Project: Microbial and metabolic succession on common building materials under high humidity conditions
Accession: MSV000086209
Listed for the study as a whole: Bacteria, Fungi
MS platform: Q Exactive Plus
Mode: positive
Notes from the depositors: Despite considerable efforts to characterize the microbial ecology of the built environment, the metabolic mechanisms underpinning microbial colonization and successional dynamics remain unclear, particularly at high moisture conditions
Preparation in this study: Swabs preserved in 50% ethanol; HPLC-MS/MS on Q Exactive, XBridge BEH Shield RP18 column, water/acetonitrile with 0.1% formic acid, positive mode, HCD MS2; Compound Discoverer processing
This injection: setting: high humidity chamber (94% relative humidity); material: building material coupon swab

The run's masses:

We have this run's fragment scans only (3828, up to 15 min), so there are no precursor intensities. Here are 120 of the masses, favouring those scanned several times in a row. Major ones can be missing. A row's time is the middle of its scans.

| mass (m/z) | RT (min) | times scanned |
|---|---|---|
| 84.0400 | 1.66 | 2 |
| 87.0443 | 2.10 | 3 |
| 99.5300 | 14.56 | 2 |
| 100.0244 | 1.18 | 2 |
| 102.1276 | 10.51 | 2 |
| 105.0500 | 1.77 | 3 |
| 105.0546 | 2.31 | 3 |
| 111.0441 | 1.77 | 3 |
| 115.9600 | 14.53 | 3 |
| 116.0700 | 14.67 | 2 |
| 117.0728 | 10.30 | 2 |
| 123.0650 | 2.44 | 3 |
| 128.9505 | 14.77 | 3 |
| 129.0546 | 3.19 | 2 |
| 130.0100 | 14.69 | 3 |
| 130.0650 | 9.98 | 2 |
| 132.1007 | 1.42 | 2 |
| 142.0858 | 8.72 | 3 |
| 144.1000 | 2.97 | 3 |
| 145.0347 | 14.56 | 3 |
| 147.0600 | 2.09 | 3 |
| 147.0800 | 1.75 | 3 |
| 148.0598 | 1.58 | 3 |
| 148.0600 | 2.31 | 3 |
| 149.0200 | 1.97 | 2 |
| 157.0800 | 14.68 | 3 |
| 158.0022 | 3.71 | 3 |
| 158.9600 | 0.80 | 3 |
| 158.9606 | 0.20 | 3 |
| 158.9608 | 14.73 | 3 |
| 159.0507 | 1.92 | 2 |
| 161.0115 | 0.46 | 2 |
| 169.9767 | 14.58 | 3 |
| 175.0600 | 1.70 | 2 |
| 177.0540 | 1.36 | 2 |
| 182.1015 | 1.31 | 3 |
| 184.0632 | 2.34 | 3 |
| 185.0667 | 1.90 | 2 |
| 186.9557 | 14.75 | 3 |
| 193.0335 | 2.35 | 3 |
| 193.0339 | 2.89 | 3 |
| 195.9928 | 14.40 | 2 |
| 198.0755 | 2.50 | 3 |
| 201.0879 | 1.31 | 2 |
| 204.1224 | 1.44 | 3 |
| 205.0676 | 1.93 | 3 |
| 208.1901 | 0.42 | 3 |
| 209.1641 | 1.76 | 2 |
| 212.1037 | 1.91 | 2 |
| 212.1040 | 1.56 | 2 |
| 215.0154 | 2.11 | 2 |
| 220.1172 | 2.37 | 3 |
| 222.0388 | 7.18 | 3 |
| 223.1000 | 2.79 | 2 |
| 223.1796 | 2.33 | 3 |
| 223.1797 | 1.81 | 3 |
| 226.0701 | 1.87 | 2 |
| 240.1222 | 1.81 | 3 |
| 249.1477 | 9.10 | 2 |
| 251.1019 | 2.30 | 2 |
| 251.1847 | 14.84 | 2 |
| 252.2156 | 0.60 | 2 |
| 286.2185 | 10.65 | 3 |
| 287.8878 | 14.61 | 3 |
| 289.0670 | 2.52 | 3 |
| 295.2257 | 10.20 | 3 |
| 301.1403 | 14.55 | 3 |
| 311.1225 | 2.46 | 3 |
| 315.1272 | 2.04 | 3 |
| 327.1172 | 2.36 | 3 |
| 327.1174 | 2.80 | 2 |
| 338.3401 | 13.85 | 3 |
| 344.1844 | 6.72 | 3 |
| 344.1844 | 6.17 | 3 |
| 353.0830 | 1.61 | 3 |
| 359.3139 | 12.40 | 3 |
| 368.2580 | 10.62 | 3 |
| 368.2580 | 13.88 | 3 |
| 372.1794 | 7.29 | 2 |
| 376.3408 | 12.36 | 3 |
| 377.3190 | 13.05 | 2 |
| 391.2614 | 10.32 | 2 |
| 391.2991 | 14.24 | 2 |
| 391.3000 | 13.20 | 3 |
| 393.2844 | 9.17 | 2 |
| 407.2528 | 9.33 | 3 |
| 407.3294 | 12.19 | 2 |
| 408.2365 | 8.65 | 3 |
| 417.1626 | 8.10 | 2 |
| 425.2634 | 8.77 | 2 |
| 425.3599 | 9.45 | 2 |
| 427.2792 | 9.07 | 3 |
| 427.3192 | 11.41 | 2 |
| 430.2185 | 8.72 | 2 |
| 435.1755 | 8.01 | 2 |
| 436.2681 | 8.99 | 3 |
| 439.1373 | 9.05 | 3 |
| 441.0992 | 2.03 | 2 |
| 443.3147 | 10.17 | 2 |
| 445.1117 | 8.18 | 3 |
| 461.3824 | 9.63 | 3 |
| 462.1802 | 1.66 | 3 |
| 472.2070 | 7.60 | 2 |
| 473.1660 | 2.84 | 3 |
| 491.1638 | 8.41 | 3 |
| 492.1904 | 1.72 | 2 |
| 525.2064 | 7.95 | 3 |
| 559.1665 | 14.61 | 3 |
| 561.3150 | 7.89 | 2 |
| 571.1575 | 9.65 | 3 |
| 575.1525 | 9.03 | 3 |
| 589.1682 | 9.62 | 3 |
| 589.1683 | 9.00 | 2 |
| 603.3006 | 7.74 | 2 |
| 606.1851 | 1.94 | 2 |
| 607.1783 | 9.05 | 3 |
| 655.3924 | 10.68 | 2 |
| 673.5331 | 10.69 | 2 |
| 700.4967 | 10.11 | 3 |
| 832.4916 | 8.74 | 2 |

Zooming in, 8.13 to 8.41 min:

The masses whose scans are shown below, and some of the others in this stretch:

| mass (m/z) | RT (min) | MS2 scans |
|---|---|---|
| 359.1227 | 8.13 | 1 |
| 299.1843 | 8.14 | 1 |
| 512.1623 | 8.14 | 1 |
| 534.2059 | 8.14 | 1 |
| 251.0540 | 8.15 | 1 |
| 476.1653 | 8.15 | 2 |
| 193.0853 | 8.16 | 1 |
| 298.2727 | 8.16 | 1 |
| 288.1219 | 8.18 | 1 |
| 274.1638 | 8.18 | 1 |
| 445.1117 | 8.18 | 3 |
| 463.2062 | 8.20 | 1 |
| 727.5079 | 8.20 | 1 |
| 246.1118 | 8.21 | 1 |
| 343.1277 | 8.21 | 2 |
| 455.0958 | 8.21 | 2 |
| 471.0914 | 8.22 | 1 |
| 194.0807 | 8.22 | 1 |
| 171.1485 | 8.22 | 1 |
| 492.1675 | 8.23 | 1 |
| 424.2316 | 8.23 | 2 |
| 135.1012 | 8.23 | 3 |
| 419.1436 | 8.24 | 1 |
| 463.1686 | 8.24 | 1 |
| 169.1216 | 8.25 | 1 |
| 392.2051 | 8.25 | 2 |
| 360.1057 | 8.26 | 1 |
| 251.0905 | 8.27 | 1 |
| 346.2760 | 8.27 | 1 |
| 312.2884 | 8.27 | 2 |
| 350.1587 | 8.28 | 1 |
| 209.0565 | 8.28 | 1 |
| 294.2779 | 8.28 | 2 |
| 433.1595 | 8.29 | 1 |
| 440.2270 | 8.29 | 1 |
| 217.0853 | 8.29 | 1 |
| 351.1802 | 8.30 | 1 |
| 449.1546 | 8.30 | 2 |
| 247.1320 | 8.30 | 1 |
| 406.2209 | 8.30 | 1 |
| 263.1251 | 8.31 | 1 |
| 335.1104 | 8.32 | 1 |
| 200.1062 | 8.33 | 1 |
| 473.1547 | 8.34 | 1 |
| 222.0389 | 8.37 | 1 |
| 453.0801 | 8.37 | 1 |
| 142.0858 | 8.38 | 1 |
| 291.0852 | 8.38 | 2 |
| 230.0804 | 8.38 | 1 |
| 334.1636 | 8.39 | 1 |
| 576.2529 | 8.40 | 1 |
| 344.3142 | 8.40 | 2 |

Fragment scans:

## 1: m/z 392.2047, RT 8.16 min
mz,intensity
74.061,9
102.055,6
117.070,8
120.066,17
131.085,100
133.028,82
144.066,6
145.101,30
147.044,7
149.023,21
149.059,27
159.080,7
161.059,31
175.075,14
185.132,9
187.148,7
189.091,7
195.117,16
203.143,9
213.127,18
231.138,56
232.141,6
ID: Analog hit: Berkedrimane B | CC(=O)NC(C(=O)OC1CCC(C)(C)C2CC=C3C(=O)OCC3(O)C12C)C(C)C | [M+H-H2O]+ | delta +1.9793 | +O -CH2. (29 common, 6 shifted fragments) Ion formula C21H30NO6+. The formula is firmer than the structure.
Peak assignments: 231.138 C15H19O2+ (loss of C6H11NO4) | 213.127 C15H17O+ (loss of C6H13NO5) | 203.143 C14H19O+ (loss of C7H11NO5) | 195.117 C15H15+ (loss of C6H15NO6) | 189.091 C12H13O2+ | 187.148 C14H19+ | 185.132 C14H17+ | 175.075 C11H11O2+ | 161.059 C10H9O2+ | 159.080 C11H11O+ | 149.059 C9H9O2+ | 149.023 C8H5O3+ | 147.044 C9H7O2+ | 145.101 C11H13+ | 133.028 C8H5O2+ | 131.085 C10H11+ | 120.066 C4H10NO3+ | 117.070 C9H9+ | 74.061 C3H8NO+

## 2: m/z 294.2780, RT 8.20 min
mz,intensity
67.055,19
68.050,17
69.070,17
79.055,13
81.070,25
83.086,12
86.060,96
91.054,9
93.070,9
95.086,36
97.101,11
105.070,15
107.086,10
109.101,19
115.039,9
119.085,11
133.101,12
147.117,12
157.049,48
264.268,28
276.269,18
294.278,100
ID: The ion is C19H36NO+. Confidence 0.97.
Peak assignments: 294.278 C19H36NO+ (precursor) | 276.269 C19H34N+ (loss of H2O) | 264.268 C18H34N+ (loss of CH2O) | 147.117 C11H15+ | 133.101 C10H13+ | 119.085 C9H11+ | 109.101 C8H13+ (loss of C11H23NO) | 107.086 C8H11+ (loss of C11H25NO) | 105.070 C8H9+ | 97.101 C7H13+ (loss of C12H23NO) | 95.086 C7H11+ (loss of C12H25NO) | 93.070 C7H9+ | 91.054 C7H7+ | 86.060 C4H8NO+ | 83.086 C6H11+ | 81.070 C6H9+ | 79.055 C6H7+ | 69.070 C5H9+ | 68.050 C4H6N+ | 67.055 C5H7+

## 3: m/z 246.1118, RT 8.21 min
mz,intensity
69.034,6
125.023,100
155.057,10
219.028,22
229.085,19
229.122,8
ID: The ion is C14H16NO3+. Confidence 0.99. Class: Kavalactones.
Peak assignments: 229.085 C14H13O3+ (loss of NH3) | 155.057 C7H9NO3+• | 125.023 C6H5O3+ (loss of C8H11N) | 69.034 C4H5O+ (loss of C10H11NO2)

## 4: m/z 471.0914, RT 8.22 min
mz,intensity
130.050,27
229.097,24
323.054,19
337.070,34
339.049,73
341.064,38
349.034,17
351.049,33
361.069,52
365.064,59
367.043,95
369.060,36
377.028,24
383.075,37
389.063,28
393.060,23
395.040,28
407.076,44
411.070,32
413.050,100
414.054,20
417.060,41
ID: C23H19O11+; most likely C23H18O11 as [M+H]+. No structure assigned. Confidence 0.98.
Peak assignments: 417.060 C23H13O8+ (loss of 3 H2O) | 413.050 C20H13O10+ (loss of C3H6O) | 411.070 C21H15O9+ (loss of C2H4O2) | 407.076 C22H15O8+ (loss of CH2O2 + H2O) | 395.040 C20H11O9+ (loss of C3H8O2) | 393.060 C21H13O8+ (loss of C2H6O3) | 383.075 C20H15O8+ (loss of C3H4O3) | 369.060 C19H13O8+ (loss of C4H6O3) | 367.043 C19H11O8+ (loss of C4H8O3) | 365.064 C20H13O7+ (loss of C3H6O4) | 351.049 C19H11O7+ (loss of C4H8O4) | 341.064 C18H13O7+ (loss of C5H6O4) | 339.049 C18H11O7+ (loss of C5H8O4) | 337.070 C19H13O6+ (loss of C4H6O5) | 323.054 C18H11O6+ (loss of C5H8O5)

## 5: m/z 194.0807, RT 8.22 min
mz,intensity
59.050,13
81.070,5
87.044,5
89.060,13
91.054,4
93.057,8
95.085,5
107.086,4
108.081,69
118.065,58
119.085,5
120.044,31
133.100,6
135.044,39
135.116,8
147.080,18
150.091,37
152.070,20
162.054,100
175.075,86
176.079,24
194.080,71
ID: [M+H]+ of C10H11NO3, probably methyl 4-acetamidobenzoate, COC(=O)c1ccc(NC(C)=O)cc1. Confidence 0.72.
Possible structures for C10H11NO3 [M+H]+ (probability): methyl 4-acetamidobenzoate, COC(=O)c1ccc(NC(C)=O)cc1, p=72% | not listed, p=28%
Peak assignments: 194.080 C10H12NO3+ (precursor) | 162.054 C9H8NO2+ (loss of CH4O) | 152.070 C8H10NO2+ (loss of C2H2O) | 150.091 C9H12NO+ (loss of CO2) | 135.044 C8H7O2+ (*c1ccc(C(=O)OC)cc1) | 120.044 C7H6NO+ (loss of C3H6O2) | 119.085 C9H11+ (loss of CHNO3) | 118.065 C8H8N+ (loss of C2H4O3) | 108.081 C7H10N+ (loss of C3H2O3) | 95.085 C7H11+ (loss of C3HNO3) | 91.054 C7H7+ (loss of C3H5NO3) | 89.060 C4H9O2+ (loss of C6H3NO) | 87.044 C4H7O2+ (loss of C6H5NO) | 81.070 C6H9+ (loss of C4H3NO3) | 59.050 C3H7O+ (loss of C7H5NO2)

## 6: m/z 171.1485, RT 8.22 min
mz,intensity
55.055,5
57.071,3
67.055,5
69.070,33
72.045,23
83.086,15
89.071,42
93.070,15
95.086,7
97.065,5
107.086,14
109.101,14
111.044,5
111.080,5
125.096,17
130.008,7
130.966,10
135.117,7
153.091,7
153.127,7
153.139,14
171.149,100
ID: C9H19N2O+; most likely C9H18N2O as [M+H]+. No structure assigned. Confidence 0.94.
Possible structures for C9H18N2O [M+H]+ (probability): 3-Cyclohexyl-1,1-dimethylurea, CN(C)C(=O)NC1CCCCC1, p=11% | [(E)-hex-2-enyl] N,N-dimethylcarbamimidate, CCCC=CCOC(=N)N(C)C, p=5% | O=NN1CCCCCCCCC1 (in silico), p=5% | not listed, p=79%
Peak assignments: 171.149 C9H19N2O+ (precursor) | 153.139 C9H17N2+ (loss of H2O) | 125.096 C8H13O+ (loss of CH6N2) | 111.080 C7H11O+ (loss of C2H8N2) | 109.101 C8H13+ (loss of CH6N2O) | 107.086 C8H11+ | 97.065 C6H9O+ (loss of C3H10N2) | 95.086 C7H11+ (loss of C2H8N2O) | 93.070 C7H9+ | 89.071 C3H9N2O+ (loss of C6H10) | 83.086 C6H11+ (loss of C3H8N2O) | 72.045 C3H6NO+ (loss of C6H13N) | 69.070 C5H9+ (loss of C4H10N2O) | 67.055 C5H7+ (loss of C4H12N2O) | 57.071 C4H9+ (loss of C5H10N2O) | 55.055 C4H7+ (loss of C5H12N2O)

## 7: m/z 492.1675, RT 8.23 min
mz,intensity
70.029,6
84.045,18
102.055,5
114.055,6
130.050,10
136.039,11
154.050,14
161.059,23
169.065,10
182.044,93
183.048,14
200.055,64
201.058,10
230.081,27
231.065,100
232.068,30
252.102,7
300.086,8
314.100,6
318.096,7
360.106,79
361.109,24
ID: Fragments with one fitting formula: 130.050 C5H8NO3+, 114.055 C5H8NO2+, 102.055 C4H8NO2+, 84.045 C4H6NO+, 70.029 C3H4NO+. Formula candidates: C24H30NO8S+, score 0.34. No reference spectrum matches.

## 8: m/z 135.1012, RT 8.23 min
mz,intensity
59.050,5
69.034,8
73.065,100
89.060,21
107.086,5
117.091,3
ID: [M+H]+ of C6H14O3, probably 2-(2-Ethoxyethoxy)ethanol, CCOCCOCCO. Confidence 0.80. Class: Organooxygen compounds.
Possible structures for C6H14O3 [M+H]+ (probability): 2-(2-Ethoxyethoxy)ethanol, CCOCCOCCO, p=80% | not listed, p=20%
Peak assignments: 89.060 C4H9O2+ (loss of C2H6O) | 73.065 C4H9O+ (*CCOCC) | 69.034 C4H5O+ | 59.050 C3H7O+ (loss of C3H8O2)

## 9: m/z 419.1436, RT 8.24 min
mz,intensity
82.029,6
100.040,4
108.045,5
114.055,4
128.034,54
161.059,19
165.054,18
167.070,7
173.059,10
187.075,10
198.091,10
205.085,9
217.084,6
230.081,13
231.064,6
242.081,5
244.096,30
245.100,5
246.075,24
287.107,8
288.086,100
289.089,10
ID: Fragments with one fitting formula: 128.034 C5H6NO3+, 82.029 C4H4NO+. No confident formula. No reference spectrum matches.

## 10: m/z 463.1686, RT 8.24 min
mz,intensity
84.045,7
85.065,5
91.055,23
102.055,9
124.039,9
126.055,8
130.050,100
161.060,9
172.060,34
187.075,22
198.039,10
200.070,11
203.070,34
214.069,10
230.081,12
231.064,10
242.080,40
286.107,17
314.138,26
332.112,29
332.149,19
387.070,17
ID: Fragments with one fitting formula: 130.050 C5H8NO3+, 126.055 C6H8NO2+, 124.039 C6H6NO2+, 102.055 C4H8NO2+, 91.055 C7H7+, 85.065 C5H9O+, 84.045 C4H6NO+. Formula candidates: C22H27N2O9+, score 0.16. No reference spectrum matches.

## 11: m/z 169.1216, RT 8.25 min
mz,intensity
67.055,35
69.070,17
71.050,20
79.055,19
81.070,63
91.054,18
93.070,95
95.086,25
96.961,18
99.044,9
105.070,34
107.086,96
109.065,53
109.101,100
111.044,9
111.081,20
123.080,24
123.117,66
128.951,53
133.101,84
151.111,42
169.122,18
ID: The ion is C10H17O2+. Confidence 1.00.
Peak assignments: 169.122 C10H17O2+ (precursor) | 151.111 C10H15O+ (loss of H2O) | 133.101 C10H13+ (loss of 2 H2O) | 123.117 C9H15+ (loss of CH2O2) | 123.080 C8H11O+ (loss of C2H6O) | 111.081 C7H11O+ (loss of C3H6O) | 111.044 C6H7O2+ (loss of C4H10) | 109.101 C8H13+ (loss of C2H4O2) | 109.065 C7H9O+ (loss of C3H8O) | 107.086 C8H11+ (loss of C2H6O2) | 105.070 C8H9+ | 99.044 C5H7O2+ (loss of C5H10) | 95.086 C7H11+ (loss of C3H6O2) | 93.070 C7H9+ (loss of C3H8O2) | 91.054 C7H7+ | 81.070 C6H9+ (loss of C4H8O2) | 79.055 C6H7+ (loss of C4H10O2) | 71.050 C4H7O+ (loss of C6H10O) | 69.070 C5H9+ (loss of C5H8O2) | 67.055 C5H7+ (loss of C5H10O2)

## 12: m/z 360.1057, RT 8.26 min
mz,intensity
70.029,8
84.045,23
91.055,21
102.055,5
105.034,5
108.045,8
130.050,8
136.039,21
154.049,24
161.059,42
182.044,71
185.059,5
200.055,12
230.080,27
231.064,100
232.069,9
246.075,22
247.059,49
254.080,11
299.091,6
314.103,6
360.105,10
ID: Losses from the precursor: C5H7NO3 to 231.064. Formula candidates: C18H18NO7+, score 0.87. If right, neutral C18H17NO7, [M+H]+. If C18H18NO7+: assigned product ions: 314.103 C17H16NO5+, 299.091 C17H15O5+, 254.080 C15H12NO3+, 247.059 C13H11O5+, 246.075 C13H12NO4+, 231.064 C13H11O4+, 230.080 C13H12NO3+, 200.055 C8H10NO5+, 185.059 C12H9O2+, 182.044 C8H8NO4+, 161.059 C10H9O2+, 154.049 C7H8NO3+, 136.039 C7H6NO2+, 130.050 C5H8NO3+, 108.045 C6H6NO+, 105.034 C7H5O+, 102.055 C4H8NO2+, 91.055 C7H7+, 84.045 C4H6NO+, 70.029 C3H4NO+. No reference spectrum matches.

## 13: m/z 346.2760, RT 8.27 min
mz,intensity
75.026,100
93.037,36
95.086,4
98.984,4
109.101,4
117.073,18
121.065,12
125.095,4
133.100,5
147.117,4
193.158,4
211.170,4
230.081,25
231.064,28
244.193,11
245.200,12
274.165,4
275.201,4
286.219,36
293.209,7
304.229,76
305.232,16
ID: Ion formula probably C19H40NO2S+. A better scan would help confirm this. Confidence 0.68.
Peak assignments: 304.229 C16H34NO2S+ (loss of C3H6) | 286.219 C16H32NOS+ (loss of C3H8O) | 133.100 C10H13+ | 121.065 C8H9O+ | 117.073 C6H13S+ | 109.101 C8H13+ | 93.037 C3H9OS+ | 75.026 C3H7S+

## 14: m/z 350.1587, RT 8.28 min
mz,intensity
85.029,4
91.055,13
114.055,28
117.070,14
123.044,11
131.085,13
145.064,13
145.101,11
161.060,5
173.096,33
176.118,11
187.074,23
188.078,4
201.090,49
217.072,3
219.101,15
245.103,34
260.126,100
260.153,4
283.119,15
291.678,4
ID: Ion formula probably C18H24NO6+. Confidence 0.60.
Peak assignments: 283.119 C17H17NO3+• | 245.103 C11H17O6+ (loss of C7H7N) | 219.101 C13H15O3+ (loss of C5H9NO3) | 201.090 C13H13O2+ (loss of C5H11NO4) | 173.096 C12H13O+ (loss of C6H11NO5) | 161.060 C10H9O2+ (loss of C8H15NO4) | 145.101 C11H13+ | 145.064 C10H9O+ | 131.085 C10H11+ | 123.044 C7H7O2+ | 117.070 C9H9+ | 114.055 C5H8NO2+ | 91.055 C7H7+

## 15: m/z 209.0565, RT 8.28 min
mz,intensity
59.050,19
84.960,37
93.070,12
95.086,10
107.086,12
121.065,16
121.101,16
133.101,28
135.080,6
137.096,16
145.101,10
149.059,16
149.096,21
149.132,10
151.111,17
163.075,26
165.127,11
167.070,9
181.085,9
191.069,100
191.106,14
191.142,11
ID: The ion is C12H10NaO2+. Another ion of the same compound would help confirm this. Much of the strong signal is not assigned to this ion.

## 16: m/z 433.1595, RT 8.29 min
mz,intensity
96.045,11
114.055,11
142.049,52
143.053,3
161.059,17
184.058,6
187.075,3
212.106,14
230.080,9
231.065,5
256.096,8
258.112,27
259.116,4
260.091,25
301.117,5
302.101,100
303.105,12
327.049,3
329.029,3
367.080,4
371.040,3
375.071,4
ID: Fragments with one fitting formula: 142.049 C6H8NO3+, 114.055 C5H8NO2+, 96.045 C5H6NO+. No confident formula. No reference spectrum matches.

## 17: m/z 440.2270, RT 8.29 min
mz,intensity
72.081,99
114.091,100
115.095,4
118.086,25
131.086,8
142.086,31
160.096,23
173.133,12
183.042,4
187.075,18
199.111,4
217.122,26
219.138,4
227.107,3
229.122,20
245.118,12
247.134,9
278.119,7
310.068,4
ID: Ion formula probably C22H34NO8+. Confidence 0.51.
Peak assignments: 247.134 C15H19O3+ (loss of C7H15NO5) | 245.118 C15H17O3+ (loss of C7H17NO5) | 229.122 C15H17O2+ | 219.138 C14H19O2+ | 217.122 C14H17O2+ | 187.075 C12H11O2+ | 173.133 C13H17+ | 160.096 C7H14NO3+ | 142.086 C7H12NO2+ | 131.086 C10H11+ | 118.086 C5H12NO2+ | 114.091 C6H12NO+ | 72.081 C4H10N+

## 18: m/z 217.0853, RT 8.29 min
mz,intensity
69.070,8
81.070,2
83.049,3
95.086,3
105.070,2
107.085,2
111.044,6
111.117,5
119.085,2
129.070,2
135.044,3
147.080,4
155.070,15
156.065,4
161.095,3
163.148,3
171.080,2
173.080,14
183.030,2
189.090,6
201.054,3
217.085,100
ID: The ion is C13H13O3+.

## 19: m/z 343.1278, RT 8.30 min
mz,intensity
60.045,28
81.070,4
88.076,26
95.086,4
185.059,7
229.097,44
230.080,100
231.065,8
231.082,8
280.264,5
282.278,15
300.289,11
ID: C18H19N2O5+; most likely C18H18N2O5 as [M+H]+. No structure assigned. A better scan would help confirm this. Confidence 0.71.
Peak assignments: 231.065 C13H11O4+ (loss of C5H8N2O) | 230.080 C13H12NO3+ (loss of C5H7NO2) | 229.097 C13H13N2O2+ (loss of C5H6O3) | 185.059 C12H9O2+ (loss of C6H10N2O3) | 88.076 C4H10NO+ | 60.045 C2H6NO+

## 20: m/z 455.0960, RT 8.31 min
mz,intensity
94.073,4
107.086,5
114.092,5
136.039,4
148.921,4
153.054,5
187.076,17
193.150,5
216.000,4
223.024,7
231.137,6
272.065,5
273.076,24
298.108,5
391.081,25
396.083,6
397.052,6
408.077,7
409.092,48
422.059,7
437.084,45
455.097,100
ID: Ion formula probably C23H19O10+. Confidence 0.80.
Peak assignments: 455.097 C23H19O10+ (precursor) | 437.084 C23H17O9+ (loss of H2O) | 409.092 C22H17O8+ (loss of CH2O2) | 396.083 C21H16O8+• | 391.081 C22H15O7+ (loss of CH2O2 + H2O) | 273.076 C15H13O5+ (loss of C8H6O5) | 223.024 C10H7O6+ | 187.076 C12H11O2+ | 153.054 C8H9O3+ | 107.086 C8H11+

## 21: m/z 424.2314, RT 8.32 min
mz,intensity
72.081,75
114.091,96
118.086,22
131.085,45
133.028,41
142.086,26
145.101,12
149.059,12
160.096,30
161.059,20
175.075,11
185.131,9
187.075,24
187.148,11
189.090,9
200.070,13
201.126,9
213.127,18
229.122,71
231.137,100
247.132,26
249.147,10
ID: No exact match. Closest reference: Berkedrimane B, CC(=O)NC(C(=O)OC1CCC(C)(C)C2CC=C3C(=O)OCC3(O)C12C)C(C)C ([M+H-H2O]+ 390.2275), shifted by +34.0055 (+H2O2). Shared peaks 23, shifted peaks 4. That gives C22H34NO7+. The scaffold is a hypothesis.
Peak assignments: 247.132 C15H19O3+ (loss of C7H15NO4) | 231.137 C15H19O2+ (loss of C7H15NO5) | 229.122 C15H17O2+ (loss of C7H17NO5) | 213.127 C15H17O+ | 189.090 C12H13O2+ | 187.148 C14H19+ | 185.131 C14H17+ | 175.075 C11H11O2+ | 161.059 C10H9O2+ | 160.096 C7H14NO3+ | 149.059 C9H9O2+ | 145.101 C11H13+ | 142.086 C7H12NO2+ | 133.028 C8H5O2+ | 131.085 C10H11+ | 118.086 C5H12NO2+ | 114.091 C6H12NO+ | 72.081 C4H10N+

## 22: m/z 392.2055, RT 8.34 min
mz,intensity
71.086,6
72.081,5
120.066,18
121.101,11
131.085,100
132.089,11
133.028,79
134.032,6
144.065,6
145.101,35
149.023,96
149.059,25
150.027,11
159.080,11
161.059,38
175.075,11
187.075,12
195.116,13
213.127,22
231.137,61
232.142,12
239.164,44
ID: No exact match. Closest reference: Berkedrimane B, CC(=O)NC(C(=O)OC1CCC(C)(C)C2CC=C3C(=O)OCC3(O)C12C)C(C)C ([M+H-H2O]+ 390.2275), shifted by +1.9793 (+O -CH2). (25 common, 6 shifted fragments) That gives C21H30NO6+. Treat the relationship as a lead only.
Peak assignments: 231.137 C15H19O2+ (loss of C6H11NO4) | 213.127 C15H17O+ (loss of C6H13NO5) | 195.116 C15H15+ (loss of C6H15NO6) | 175.075 C11H11O2+ | 161.059 C10H9O2+ | 159.080 C11H11O+ | 149.059 C9H9O2+ | 149.023 C8H5O3+ | 145.101 C11H13+ | 144.065 C6H10NO3+ | 133.028 C8H5O2+ | 131.085 C10H11+ | 120.066 C4H10NO3+ | 72.081 C4H10N+

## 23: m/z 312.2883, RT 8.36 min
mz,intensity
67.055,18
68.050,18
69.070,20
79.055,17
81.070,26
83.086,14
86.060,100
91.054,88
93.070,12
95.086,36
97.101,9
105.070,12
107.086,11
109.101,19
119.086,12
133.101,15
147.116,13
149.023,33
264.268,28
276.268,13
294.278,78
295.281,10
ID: Tentatively the lipid SPB 19:2;O2 (C19H37NO2, [M+H]+). Confidence 0.87.
Peak assignments: 294.278 C19H36NO+ (loss of H2O) | 276.268 C19H34N+ (loss of 2 H2O) | 264.268 C18H34N+ (loss of CH4O2) | 147.116 C11H15+ | 133.101 C10H13+ | 119.086 C9H11+ | 109.101 C8H13+ | 107.086 C8H11+ | 105.070 C8H9+ | 97.101 C7H13+ | 95.086 C7H11+ | 93.070 C7H9+ | 91.054 C7H7+ | 86.060 C4H8NO+ | 83.086 C6H11+ | 81.070 C6H9+ | 79.055 C6H7+ | 69.070 C5H9+ | 68.050 C4H6N+ | 67.055 C5H7+

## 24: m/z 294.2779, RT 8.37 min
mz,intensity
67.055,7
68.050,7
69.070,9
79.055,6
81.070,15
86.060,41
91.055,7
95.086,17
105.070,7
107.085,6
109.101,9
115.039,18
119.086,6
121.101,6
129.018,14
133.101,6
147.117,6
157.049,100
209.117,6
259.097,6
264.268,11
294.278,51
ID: Comes out with scan 23, and together they fit one molecule, C19H37NO2, as [M+H]+ there and [M+H-H2O]+ here. Going by this scan only: Losses from the precursor: CH2O to 264.268. Fragments with one fitting formula: 121.101 C9H13+, 109.101 C8H13+, 107.085 C8H11+, 95.086 C7H11+, 91.055 C7H7+, 86.060 C4H8NO+, 81.070 C6H9+, 79.055 C6H7+, 69.070 C5H9+, 68.050 C4H6N+, 67.055 C5H7+. No confident formula. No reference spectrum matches.

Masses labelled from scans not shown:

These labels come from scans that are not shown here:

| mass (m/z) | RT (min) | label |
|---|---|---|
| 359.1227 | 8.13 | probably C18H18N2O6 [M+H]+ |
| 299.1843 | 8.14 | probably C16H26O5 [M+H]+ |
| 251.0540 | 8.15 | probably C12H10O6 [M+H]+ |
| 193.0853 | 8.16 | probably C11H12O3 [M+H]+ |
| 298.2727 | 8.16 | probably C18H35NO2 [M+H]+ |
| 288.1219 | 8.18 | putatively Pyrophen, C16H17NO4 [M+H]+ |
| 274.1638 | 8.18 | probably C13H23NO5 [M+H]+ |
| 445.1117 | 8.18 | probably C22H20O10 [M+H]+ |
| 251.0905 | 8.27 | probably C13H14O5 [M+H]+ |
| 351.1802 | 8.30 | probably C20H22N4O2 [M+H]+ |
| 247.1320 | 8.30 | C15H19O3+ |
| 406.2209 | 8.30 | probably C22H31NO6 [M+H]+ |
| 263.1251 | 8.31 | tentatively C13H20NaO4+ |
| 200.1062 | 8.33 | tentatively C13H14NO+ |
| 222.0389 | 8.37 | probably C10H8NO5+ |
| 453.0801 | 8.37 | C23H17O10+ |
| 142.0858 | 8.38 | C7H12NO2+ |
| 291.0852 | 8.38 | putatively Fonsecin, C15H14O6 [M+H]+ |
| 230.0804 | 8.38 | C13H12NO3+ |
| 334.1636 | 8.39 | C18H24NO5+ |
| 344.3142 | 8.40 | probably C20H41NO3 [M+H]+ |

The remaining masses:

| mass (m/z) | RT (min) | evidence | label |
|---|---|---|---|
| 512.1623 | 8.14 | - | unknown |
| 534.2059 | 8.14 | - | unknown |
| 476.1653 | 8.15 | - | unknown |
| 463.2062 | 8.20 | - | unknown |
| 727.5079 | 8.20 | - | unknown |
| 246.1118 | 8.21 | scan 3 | C14H16NO3+ |
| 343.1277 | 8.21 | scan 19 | probably C18H18N2O5 [M+H]+ |
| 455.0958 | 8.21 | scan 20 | tentatively C23H19O10+ |
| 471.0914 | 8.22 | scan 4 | probably C23H18O11 [M+H]+ |
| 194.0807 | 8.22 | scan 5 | likely methyl 4-acetamidobenzoate, C10H11NO3 [M+H]+ |
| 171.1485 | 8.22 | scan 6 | probably C9H18N2O [M+H]+ |
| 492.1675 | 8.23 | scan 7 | unknown |
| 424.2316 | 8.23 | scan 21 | C22H34NO7+ |
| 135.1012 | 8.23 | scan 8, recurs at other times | likely 2-(2-Ethoxyethoxy)ethanol, C6H14O3 [M+H]+, usually a lab contaminant (perhaps background, or a peak's tail) |
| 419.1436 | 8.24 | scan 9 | unknown |
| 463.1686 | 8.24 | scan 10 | unknown |
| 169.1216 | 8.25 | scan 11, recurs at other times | C10H17O2+ (perhaps background, or a peak's tail) |
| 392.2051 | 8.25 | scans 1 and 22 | C21H30NO6+ |
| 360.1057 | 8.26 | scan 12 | unknown |
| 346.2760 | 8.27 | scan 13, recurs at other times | tentatively C19H40NO2S+ (perhaps background, or a peak's tail) |
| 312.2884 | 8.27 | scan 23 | tentatively SPB 19:2;O2, C19H37NO2 [M+H]+ |
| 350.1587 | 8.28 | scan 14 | tentatively C18H24NO6+ |
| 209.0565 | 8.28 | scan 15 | probably C12H10NaO2+ (the spectrum may be mixed) |
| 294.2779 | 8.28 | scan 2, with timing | probably [M+H-H2O]+ of the molecule that gives 312.2884 (tentatively SPB 19:2;O2) |
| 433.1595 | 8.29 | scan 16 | unknown |
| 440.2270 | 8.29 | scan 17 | tentatively C22H34NO8+ |
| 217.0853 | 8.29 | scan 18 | probably C13H13O3+ |
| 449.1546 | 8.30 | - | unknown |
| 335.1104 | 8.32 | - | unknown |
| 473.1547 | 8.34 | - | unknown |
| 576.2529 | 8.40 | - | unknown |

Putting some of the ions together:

- At 8.27 min, 2 masses probably come from one molecule, tentatively SPB 19:2;O2 (C19H37NO2): 312.2884 [M+H]+ and 294.2779 [M+H-H2O]+.